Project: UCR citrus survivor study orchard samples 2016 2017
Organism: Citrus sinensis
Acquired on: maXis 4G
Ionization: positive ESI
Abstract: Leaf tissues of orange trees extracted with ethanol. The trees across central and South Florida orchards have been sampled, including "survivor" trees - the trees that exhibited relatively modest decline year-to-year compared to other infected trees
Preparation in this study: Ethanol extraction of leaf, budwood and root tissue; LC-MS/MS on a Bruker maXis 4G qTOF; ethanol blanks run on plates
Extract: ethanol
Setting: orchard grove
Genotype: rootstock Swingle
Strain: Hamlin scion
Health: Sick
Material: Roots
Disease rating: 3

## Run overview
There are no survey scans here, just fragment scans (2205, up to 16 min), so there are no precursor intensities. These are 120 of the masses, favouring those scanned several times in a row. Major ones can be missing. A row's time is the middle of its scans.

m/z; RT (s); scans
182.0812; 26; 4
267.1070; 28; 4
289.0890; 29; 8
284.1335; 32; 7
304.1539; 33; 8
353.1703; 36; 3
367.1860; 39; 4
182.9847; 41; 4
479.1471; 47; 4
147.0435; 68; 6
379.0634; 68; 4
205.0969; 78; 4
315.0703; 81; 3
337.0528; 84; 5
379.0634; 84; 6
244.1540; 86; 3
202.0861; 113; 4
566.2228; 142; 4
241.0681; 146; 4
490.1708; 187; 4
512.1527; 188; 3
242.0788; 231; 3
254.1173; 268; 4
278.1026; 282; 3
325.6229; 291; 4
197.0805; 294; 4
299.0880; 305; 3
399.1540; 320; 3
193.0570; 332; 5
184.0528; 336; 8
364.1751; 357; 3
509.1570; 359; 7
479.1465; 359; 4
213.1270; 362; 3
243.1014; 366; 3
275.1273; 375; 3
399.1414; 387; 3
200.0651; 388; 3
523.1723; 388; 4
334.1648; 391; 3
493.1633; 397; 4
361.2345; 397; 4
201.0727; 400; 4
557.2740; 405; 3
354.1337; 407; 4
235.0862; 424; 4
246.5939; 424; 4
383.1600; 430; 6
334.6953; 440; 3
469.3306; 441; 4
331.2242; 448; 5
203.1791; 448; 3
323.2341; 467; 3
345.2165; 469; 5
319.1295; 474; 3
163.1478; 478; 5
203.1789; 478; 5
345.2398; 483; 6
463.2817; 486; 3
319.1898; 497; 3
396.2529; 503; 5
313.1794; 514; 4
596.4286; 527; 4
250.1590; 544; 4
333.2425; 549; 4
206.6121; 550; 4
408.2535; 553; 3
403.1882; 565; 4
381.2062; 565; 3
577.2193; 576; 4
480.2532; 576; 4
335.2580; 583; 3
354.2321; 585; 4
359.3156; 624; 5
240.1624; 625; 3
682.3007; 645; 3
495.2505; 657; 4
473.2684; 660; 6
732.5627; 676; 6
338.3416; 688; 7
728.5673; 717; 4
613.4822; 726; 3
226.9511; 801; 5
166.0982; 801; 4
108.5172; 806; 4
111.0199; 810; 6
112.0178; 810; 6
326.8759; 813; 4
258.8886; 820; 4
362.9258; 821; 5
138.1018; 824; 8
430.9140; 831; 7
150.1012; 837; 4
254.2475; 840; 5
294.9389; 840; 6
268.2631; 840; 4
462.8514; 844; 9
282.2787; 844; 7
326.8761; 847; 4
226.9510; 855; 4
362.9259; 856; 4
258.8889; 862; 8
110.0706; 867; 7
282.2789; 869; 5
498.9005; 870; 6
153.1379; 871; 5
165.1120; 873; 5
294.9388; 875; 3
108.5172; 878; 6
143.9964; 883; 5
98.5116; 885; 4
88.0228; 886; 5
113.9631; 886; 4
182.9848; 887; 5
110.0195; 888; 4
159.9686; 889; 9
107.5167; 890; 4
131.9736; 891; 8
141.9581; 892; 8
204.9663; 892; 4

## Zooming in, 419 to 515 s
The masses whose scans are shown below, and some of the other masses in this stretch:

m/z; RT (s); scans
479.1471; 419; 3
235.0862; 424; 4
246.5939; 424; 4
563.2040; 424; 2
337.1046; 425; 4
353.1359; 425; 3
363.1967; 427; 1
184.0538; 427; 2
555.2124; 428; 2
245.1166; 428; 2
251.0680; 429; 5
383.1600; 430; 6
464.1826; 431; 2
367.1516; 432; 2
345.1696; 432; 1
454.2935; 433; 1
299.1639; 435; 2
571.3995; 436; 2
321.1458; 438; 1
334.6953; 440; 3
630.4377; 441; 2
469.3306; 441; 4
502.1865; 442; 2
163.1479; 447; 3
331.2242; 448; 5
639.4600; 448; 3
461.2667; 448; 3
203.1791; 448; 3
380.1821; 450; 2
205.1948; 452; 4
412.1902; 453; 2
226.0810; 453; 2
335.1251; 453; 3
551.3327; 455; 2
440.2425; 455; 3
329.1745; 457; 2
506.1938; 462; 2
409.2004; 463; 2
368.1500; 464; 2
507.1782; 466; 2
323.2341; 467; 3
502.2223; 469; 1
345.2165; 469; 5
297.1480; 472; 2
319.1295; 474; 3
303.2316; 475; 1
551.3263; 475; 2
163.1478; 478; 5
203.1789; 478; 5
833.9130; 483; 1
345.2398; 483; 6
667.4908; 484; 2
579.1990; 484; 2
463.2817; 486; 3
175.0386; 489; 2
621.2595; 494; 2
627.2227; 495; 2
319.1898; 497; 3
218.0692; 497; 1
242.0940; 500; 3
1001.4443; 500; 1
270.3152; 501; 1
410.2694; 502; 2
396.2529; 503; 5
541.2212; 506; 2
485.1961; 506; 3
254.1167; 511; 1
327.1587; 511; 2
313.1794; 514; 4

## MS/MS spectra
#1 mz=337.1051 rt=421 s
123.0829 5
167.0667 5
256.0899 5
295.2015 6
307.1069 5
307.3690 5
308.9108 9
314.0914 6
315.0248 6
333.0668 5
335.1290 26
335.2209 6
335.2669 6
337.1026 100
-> Best ion formula, uncertain: C18H18NaO5+. Another ion of the same compound would help confirm this.

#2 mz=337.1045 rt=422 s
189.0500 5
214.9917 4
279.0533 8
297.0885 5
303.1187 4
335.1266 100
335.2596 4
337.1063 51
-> Best ion formula, uncertain: C18H18NaO5+. Another ion of the same compound would help confirm this. Some main peaks are unassigned, so the spectrum may be mixed.

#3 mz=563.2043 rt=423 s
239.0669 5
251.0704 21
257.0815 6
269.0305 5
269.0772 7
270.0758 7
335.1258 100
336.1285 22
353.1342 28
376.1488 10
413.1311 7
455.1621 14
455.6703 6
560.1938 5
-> C33H32NaO7+; most likely C33H32O7 as [M+Na]+. No structure assigned. Estimated probability 0.80.
Assigned peaks: 239.0669 = C13H12NaO3+; 251.0704 = C16H11O3+; 257.0815 = C15H13O4+; 269.0772 = C14H14NaO4+

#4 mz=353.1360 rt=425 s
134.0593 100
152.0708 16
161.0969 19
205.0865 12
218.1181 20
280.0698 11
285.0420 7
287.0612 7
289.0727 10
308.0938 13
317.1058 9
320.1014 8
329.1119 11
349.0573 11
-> Best ion formula, uncertain: C21H21O5+. A better scan would help confirm this. Some main peaks are unassigned, so the spectrum may be mixed.

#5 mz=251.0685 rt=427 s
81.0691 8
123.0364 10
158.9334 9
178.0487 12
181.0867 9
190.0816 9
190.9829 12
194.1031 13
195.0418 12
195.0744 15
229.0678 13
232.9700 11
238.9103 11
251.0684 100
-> Ion formula C14H12NaO3+; adduct and structure open. Another ion of the same compound would help confirm this.

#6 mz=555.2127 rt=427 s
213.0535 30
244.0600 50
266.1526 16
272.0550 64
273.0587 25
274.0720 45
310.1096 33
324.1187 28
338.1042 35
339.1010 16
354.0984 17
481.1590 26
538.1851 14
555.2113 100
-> Neutral losses: NH3 to 538.1851. Tentative formulas, best first: C32H31N2O7+, score 0.34.

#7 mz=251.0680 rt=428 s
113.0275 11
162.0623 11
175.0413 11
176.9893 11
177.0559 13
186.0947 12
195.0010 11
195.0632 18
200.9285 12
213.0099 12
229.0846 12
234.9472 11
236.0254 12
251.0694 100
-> Ion formula C14H12NaO3+; adduct and structure open. Another ion of the same compound would help confirm this. Some main peaks are unassigned, so the spectrum may be mixed.

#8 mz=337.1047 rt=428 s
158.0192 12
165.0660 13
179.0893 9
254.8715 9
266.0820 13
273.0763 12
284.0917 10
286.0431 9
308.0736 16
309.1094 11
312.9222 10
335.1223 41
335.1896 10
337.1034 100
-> Best ion formula, uncertain: C18H18NaO5+. Another ion of the same compound would help confirm this.

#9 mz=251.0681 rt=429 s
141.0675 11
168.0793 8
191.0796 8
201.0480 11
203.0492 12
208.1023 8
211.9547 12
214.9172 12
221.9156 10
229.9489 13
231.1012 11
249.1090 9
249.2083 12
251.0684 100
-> Ion formula C14H12NaO3+; adduct and structure open. Another ion of the same compound would help confirm this.

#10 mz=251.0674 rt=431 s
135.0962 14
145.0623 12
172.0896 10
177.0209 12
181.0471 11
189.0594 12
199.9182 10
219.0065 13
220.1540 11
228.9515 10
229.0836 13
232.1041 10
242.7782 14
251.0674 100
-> Best ion formula, uncertain: C14H12NaO3+. Another ion of the same compound would help confirm this.

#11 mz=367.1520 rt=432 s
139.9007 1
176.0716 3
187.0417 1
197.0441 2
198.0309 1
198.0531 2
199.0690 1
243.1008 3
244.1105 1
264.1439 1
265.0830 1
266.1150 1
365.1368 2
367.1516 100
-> Ion formula C20H24NaO5+; adduct and structure open. Another ion of the same compound would help confirm this.

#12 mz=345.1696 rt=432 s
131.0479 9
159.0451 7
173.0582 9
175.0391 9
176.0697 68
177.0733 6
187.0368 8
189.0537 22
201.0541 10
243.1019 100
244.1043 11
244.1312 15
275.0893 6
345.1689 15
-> C20H25O5+; most likely C20H24O5 as [M+H]+. No structure assigned. Estimated probability 0.95. Class: Coumarins and derivatives.
Assigned peaks: 131.0479 = C9H7O+; 173.0582 = C11H9O2+; 175.0391 = C10H7O3+; 187.0368 = C11H7O3+; 189.0537 = C11H9O3+; 201.0541 = C12H9O3+; 243.1019 = C15H15O3+; 275.0893 = C15H15O5+ (loss of C5H10); 345.1689 = C20H25O5+ precursor
Chance of each structure for C20H24O5 [M+H]+: C=C(C)C(COC(=O)CC(C)C)c1c(OC)ccc2ccc(=O)oc12: 7%; COc1ccc2ccc(=O)oc2c1CC=C(C)COC(=O)CC(C)C: 5%; something else: 88%

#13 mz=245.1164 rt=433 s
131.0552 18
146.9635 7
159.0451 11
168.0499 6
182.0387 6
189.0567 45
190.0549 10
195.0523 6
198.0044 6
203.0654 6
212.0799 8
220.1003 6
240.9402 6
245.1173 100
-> Best ion formula, uncertain: C15H17O3+.

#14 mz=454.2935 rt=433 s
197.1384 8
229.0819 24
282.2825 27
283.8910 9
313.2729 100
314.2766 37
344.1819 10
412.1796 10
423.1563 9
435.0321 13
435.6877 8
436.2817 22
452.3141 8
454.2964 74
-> [M+H]+ of LPE 16:0, C21H44NO7P (rule-based lipid annotation).
Assigned peaks: 229.0819 = C7H18O6P+; 313.2729 = C19H37O3+; 344.1819 = C13H31NO7P+; 436.2817 = C21H43NO6P+ (loss of H2O); 454.2964 = C21H45NO7P+ precursor

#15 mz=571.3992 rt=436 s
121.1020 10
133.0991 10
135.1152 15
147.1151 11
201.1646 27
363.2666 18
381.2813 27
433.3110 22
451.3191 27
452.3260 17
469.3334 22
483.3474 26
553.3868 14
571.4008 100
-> Ion formula C35H55O6+; adduct and structure open. Estimated probability 0.99.
Assigned peaks: 121.1020 = C9H13+; 135.1152 = C10H15+; 147.1151 = C11H15+; 201.1646 = C15H21+; 363.2666 = C26H35O+; 451.3191 = C30H43O3+; 469.3334 = C30H45O4+; 483.3474 = C31H47O4+ (loss of C4H8O2); 553.3868 = C35H53O5+ (loss of H2O); 571.4008 = C35H55O6+ precursor

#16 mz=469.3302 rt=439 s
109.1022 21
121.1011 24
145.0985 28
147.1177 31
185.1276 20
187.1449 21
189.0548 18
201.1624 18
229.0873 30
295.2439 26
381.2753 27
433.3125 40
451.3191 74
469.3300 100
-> Ion formula C30H45O4+; adduct and structure open. Estimated probability 0.90.
Assigned peaks: 109.1022 = C8H13+; 121.1011 = C9H13+; 147.1177 = C11H15+; 189.0548 = C11H9O3+; 201.1624 = C15H21+; 381.2753 = C26H37O2+ (loss of C4H8O2); 433.3125 = C30H41O2+ (loss of 2 H2O); 451.3191 = C30H43O3+ (loss of H2O); 469.3300 = C30H45O4+ precursor

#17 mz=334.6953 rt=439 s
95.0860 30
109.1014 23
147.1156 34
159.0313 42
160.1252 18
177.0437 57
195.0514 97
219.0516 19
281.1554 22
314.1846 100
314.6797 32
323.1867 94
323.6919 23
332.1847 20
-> Small ions: 109.1014 C8H13+, 95.0860 C7H11+.

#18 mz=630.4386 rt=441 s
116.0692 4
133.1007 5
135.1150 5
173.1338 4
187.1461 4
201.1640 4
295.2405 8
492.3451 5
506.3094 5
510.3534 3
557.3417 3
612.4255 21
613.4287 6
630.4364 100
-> Best ion formula, uncertain: C37H60NO7+. Estimated probability 0.57.
Assigned peaks: 116.0692 = C5H10NO2+; 133.1007 = C10H13+; 135.1150 = C10H15+; 187.1461 = C14H19+; 201.1640 = C15H21+; 295.2405 = C22H31+; 506.3094 = C28H44NO7+; 557.3417 = C33H49O7+ (loss of C4H11N); 612.4255 = C37H58NO6+ (loss of H2O); 630.4364 = C37H60NO7+ precursor
Chance of each structure for C37H59NO7 [M+H]+: CC(=O)OCC1(C)C(OC(C)=O)CCC2(C)C1CCC1(C)C2CC=C2C3C(C(=O)NC(C)CO)(CCC(C)C3(C)O)CCC21C: 38%; CC(=O)OCC1(C)C(OC(C)=O)CCC2(C)C1CCC1(C)C2CC=C2C3C(C(=O)NCCCO)(CCC(C)C3(C)O)CCC21C: 5%; something else: 57%

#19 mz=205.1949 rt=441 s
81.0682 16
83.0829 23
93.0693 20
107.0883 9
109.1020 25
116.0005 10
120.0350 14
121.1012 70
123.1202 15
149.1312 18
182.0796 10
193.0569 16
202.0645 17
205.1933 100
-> Ion formula C15H25+; adduct and structure open.

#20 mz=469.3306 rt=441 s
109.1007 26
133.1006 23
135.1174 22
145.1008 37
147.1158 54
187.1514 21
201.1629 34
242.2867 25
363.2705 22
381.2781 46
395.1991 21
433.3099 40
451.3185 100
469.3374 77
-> Neutral losses: H2O to 451.3185, 2 H2O to 433.3099. Small ions: 145.1008 C11H13+, 135.1174 C10H15+, 133.1006 C10H13+, 109.1007 C8H13+. Tentative formulas, best first: C22H49N2O6S+, score 0.35; C27H49O4S+, score 0.09.

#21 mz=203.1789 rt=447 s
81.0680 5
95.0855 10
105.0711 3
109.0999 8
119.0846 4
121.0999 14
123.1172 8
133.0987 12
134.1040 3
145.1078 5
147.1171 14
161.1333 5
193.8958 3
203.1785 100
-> Ion formula C15H23+; adduct and structure open. Estimated probability 1.00.
Assigned peaks: 95.0855 = C7H11+; 109.0999 = C8H13+ (loss of C7H10); 119.0846 = C9H11+ (loss of C6H12); 121.0999 = C9H13+ (loss of C6H10); 123.1172 = C9H15+ (loss of C6H8); 147.1171 = C11H15+ (loss of C4H8); 161.1333 = C12H17+ (loss of C3H6); 203.1785 = C15H23+ precursor

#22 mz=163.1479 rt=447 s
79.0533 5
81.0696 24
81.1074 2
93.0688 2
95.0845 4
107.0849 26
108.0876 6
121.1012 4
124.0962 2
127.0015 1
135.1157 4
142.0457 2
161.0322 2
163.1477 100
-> Ion formula C12H19+; adduct and structure open. Estimated probability 1.00.
Assigned peaks: 79.0533 = C6H7+ (loss of C6H12); 81.0696 = C6H9+ (loss of C6H10); 93.0688 = C7H9+ (loss of C5H10); 95.0845 = C7H11+ (loss of C5H8); 107.0849 = C8H11+ (loss of C4H8); 121.1012 = C9H13+ (loss of C3H6); 135.1157 = C10H15+ (loss of C2H4); 163.1477 = C12H19+ precursor

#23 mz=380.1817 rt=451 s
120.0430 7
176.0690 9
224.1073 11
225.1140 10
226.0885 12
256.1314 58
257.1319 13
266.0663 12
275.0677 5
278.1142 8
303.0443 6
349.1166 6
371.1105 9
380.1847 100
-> C21H27NNaO4+; most likely C21H27NO4 as [M+Na]+. No structure assigned. Estimated probability 0.88. Class: Quinolines and derivatives. A better scan would help confirm this.
Assigned peaks: 120.0430 = C7H6NO+; 224.1073 = C15H14NO+; 380.1847 = C21H27NNaO4+ precursor

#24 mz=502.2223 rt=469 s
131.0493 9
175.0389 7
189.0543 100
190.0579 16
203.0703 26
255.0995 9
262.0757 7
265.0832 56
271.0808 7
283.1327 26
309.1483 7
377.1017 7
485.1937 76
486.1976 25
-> C30H32NO6+; most likely C30H28O6 as [M+NH4]+. No structure assigned. Estimated probability 0.99. Class: Coumarins and derivatives.
Assigned peaks: 131.0493 = C9H7O+; 175.0389 = C10H7O3+; 189.0543 = C11H9O3+; 203.0703 = C12H11O3+; 255.0995 = C16H15O3+; 265.0832 = C17H13O3+; 283.1327 = C18H19O3+; 309.1483 = C20H21O3+; 377.1017 = C22H17O6+; 485.1937 = C30H29O6+ (loss of NH3)

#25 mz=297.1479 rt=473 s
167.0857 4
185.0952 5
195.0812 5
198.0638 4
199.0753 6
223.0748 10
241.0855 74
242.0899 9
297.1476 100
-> Ion formula C19H21O3+; adduct and structure open. Estimated probability 1.00.
Assigned peaks: 167.0857 = C13H11+; 185.0952 = C13H13O+; 195.0812 = C14H11O+; 199.0753 = C13H11O2+ (loss of C6H10O); 223.0748 = C15H11O2+ (loss of C4H10O); 241.0855 = C15H13O3+ (loss of C4H8); 297.1476 = C19H21O3+ precursor
Chance of each structure for C19H20O3 [M+H]+: CC(C)=CCc1c2c(cc3ccc(=O)oc13)C=CC(C)(C)O2: 34%; CC(C)=CCc1cc2cc3c(cc2oc1=O)OC(C)(C)C=C3: 10%; something else: 56%

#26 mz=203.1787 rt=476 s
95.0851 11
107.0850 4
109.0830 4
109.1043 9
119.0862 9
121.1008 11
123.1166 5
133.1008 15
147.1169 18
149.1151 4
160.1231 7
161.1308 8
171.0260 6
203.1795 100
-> Ion formula C15H23+; adduct and structure open. Estimated probability 1.00.
Assigned peaks: 95.0851 = C7H11+; 107.0850 = C8H11+ (loss of C7H12); 119.0862 = C9H11+ (loss of C6H12); 121.1008 = C9H13+ (loss of C6H10); 123.1166 = C9H15+ (loss of C6H8); 133.1008 = C10H13+ (loss of C5H10); 147.1169 = C11H15+ (loss of C4H8); 161.1308 = C12H17+ (loss of C3H6); 203.1795 = C15H23+ precursor

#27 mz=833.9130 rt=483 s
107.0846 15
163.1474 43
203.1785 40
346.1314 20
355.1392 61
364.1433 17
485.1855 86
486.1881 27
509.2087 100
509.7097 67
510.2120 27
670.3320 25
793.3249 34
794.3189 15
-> Small ions: 163.1474 C12H19+.

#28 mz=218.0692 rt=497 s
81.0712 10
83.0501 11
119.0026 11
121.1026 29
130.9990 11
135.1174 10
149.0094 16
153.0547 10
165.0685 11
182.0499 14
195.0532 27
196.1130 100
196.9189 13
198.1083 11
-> Small ions: 83.0501 C5H7O+.

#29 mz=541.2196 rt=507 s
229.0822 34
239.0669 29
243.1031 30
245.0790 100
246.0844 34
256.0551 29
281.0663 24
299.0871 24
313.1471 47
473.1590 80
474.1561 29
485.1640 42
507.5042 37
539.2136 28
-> Ion formula C33H33O7+; adduct and structure open. A better scan would help confirm this. Some main peaks are unassigned, so the spectrum may be mixed.

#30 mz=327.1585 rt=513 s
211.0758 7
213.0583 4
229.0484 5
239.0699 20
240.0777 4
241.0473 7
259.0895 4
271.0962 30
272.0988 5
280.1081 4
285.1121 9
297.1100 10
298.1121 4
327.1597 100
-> Ion formula C20H23O4+; adduct and structure open. Estimated probability 0.91.
Assigned peaks: 211.0758 = C14H11O2+; 229.0484 = C13H9O4+ (loss of C7H14); 239.0699 = C15H11O3+ (loss of C5H12O); 241.0473 = C14H9O4+ (loss of C6H14); 271.0962 = C16H15O4+ (loss of C4H8); 285.1121 = C17H17O4+ (loss of C3H6); 297.1100 = C18H17O4+ (loss of C2H6); 327.1597 = C20H23O4+ precursor

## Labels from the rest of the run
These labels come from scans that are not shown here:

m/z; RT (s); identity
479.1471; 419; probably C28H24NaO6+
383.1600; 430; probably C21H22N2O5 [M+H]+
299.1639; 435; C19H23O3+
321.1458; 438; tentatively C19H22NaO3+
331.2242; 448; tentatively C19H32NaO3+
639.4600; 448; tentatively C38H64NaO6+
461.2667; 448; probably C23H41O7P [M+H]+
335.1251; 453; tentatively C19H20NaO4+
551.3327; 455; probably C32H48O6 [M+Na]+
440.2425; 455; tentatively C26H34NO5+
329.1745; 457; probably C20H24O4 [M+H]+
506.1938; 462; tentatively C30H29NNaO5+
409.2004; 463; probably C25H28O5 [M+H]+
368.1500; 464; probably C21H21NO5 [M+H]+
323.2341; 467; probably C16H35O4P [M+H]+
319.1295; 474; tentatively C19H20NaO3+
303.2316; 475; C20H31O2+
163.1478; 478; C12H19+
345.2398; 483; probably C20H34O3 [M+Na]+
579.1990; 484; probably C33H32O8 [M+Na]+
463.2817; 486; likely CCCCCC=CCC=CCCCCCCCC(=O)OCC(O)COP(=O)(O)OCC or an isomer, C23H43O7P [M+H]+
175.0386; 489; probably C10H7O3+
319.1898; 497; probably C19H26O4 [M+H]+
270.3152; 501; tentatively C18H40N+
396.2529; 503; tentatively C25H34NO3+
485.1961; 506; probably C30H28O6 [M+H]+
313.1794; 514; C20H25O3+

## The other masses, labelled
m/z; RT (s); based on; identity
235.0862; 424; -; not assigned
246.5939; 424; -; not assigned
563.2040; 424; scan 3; probably C33H32O7 [M+Na]+
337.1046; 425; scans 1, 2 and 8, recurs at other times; tentatively C18H18NaO5+ (perhaps background, or a peak's tail)
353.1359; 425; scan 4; tentatively C21H21O5+ (the spectrum may be mixed)
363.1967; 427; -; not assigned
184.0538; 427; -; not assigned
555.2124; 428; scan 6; not assigned
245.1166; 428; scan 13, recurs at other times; tentatively C15H17O3+ (perhaps background, or a peak's tail)
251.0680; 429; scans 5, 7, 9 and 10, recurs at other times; probably C14H12NaO3+ (perhaps background, or a peak's tail)
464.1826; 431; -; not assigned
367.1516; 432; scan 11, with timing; probably [M+Na]+ of the molecule that gives 345.1696 (C20H24O5)
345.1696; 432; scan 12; probably C20H24O5 [M+H]+
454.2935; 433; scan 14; LPE 16:0, C21H44NO7P [M+H]+
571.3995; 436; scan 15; C35H55O6+
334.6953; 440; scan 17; not assigned
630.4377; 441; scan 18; tentatively C37H60NO7+
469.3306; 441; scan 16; C30H45O4+
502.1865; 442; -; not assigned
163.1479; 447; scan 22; C12H19+
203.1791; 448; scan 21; C15H23+
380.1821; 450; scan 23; probably C21H27NO4 [M+Na]+
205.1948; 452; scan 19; probably C15H25+
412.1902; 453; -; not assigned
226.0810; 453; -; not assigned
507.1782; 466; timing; probably [M+Na]+ of the molecule that gives 502.2223 (C30H28O6)
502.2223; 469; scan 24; probably C30H28O6 [M+NH4]+
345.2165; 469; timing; probably [M+Na]+ of the molecule that gives 323.2341 (C16H35O4P)
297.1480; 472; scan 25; C19H21O3+
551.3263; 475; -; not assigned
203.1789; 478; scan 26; C15H23+
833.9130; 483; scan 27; not assigned
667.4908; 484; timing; probably [2M+Na]+ of the molecule that gives 345.2398 (C20H34O3)
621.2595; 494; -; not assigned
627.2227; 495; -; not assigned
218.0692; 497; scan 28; not assigned
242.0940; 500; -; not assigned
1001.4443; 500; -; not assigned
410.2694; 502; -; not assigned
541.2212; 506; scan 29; probably C33H33O7+ (the spectrum may be mixed)
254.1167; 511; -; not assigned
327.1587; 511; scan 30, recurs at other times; C20H23O4+ (perhaps background, or a peak's tail)

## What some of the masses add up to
- At 432 s, 2 masses probably come from one molecule, C20H24O5: 345.1696 [M+H]+ and 367.1516 [M+Na]+.
- At 467 s, 2 masses probably come from one molecule, C16H35O4P: 323.2341 [M+H]+ and 345.2165 [M+Na]+.
- At 469 s, 2 masses probably come from one molecule, C30H28O6: 502.2223 [M+NH4]+ and 507.1782 [M+Na]+.
- At 483 s, 2 masses probably come from one molecule, C20H34O3: 345.2398 [M+Na]+ and 667.4908 [2M+Na]+.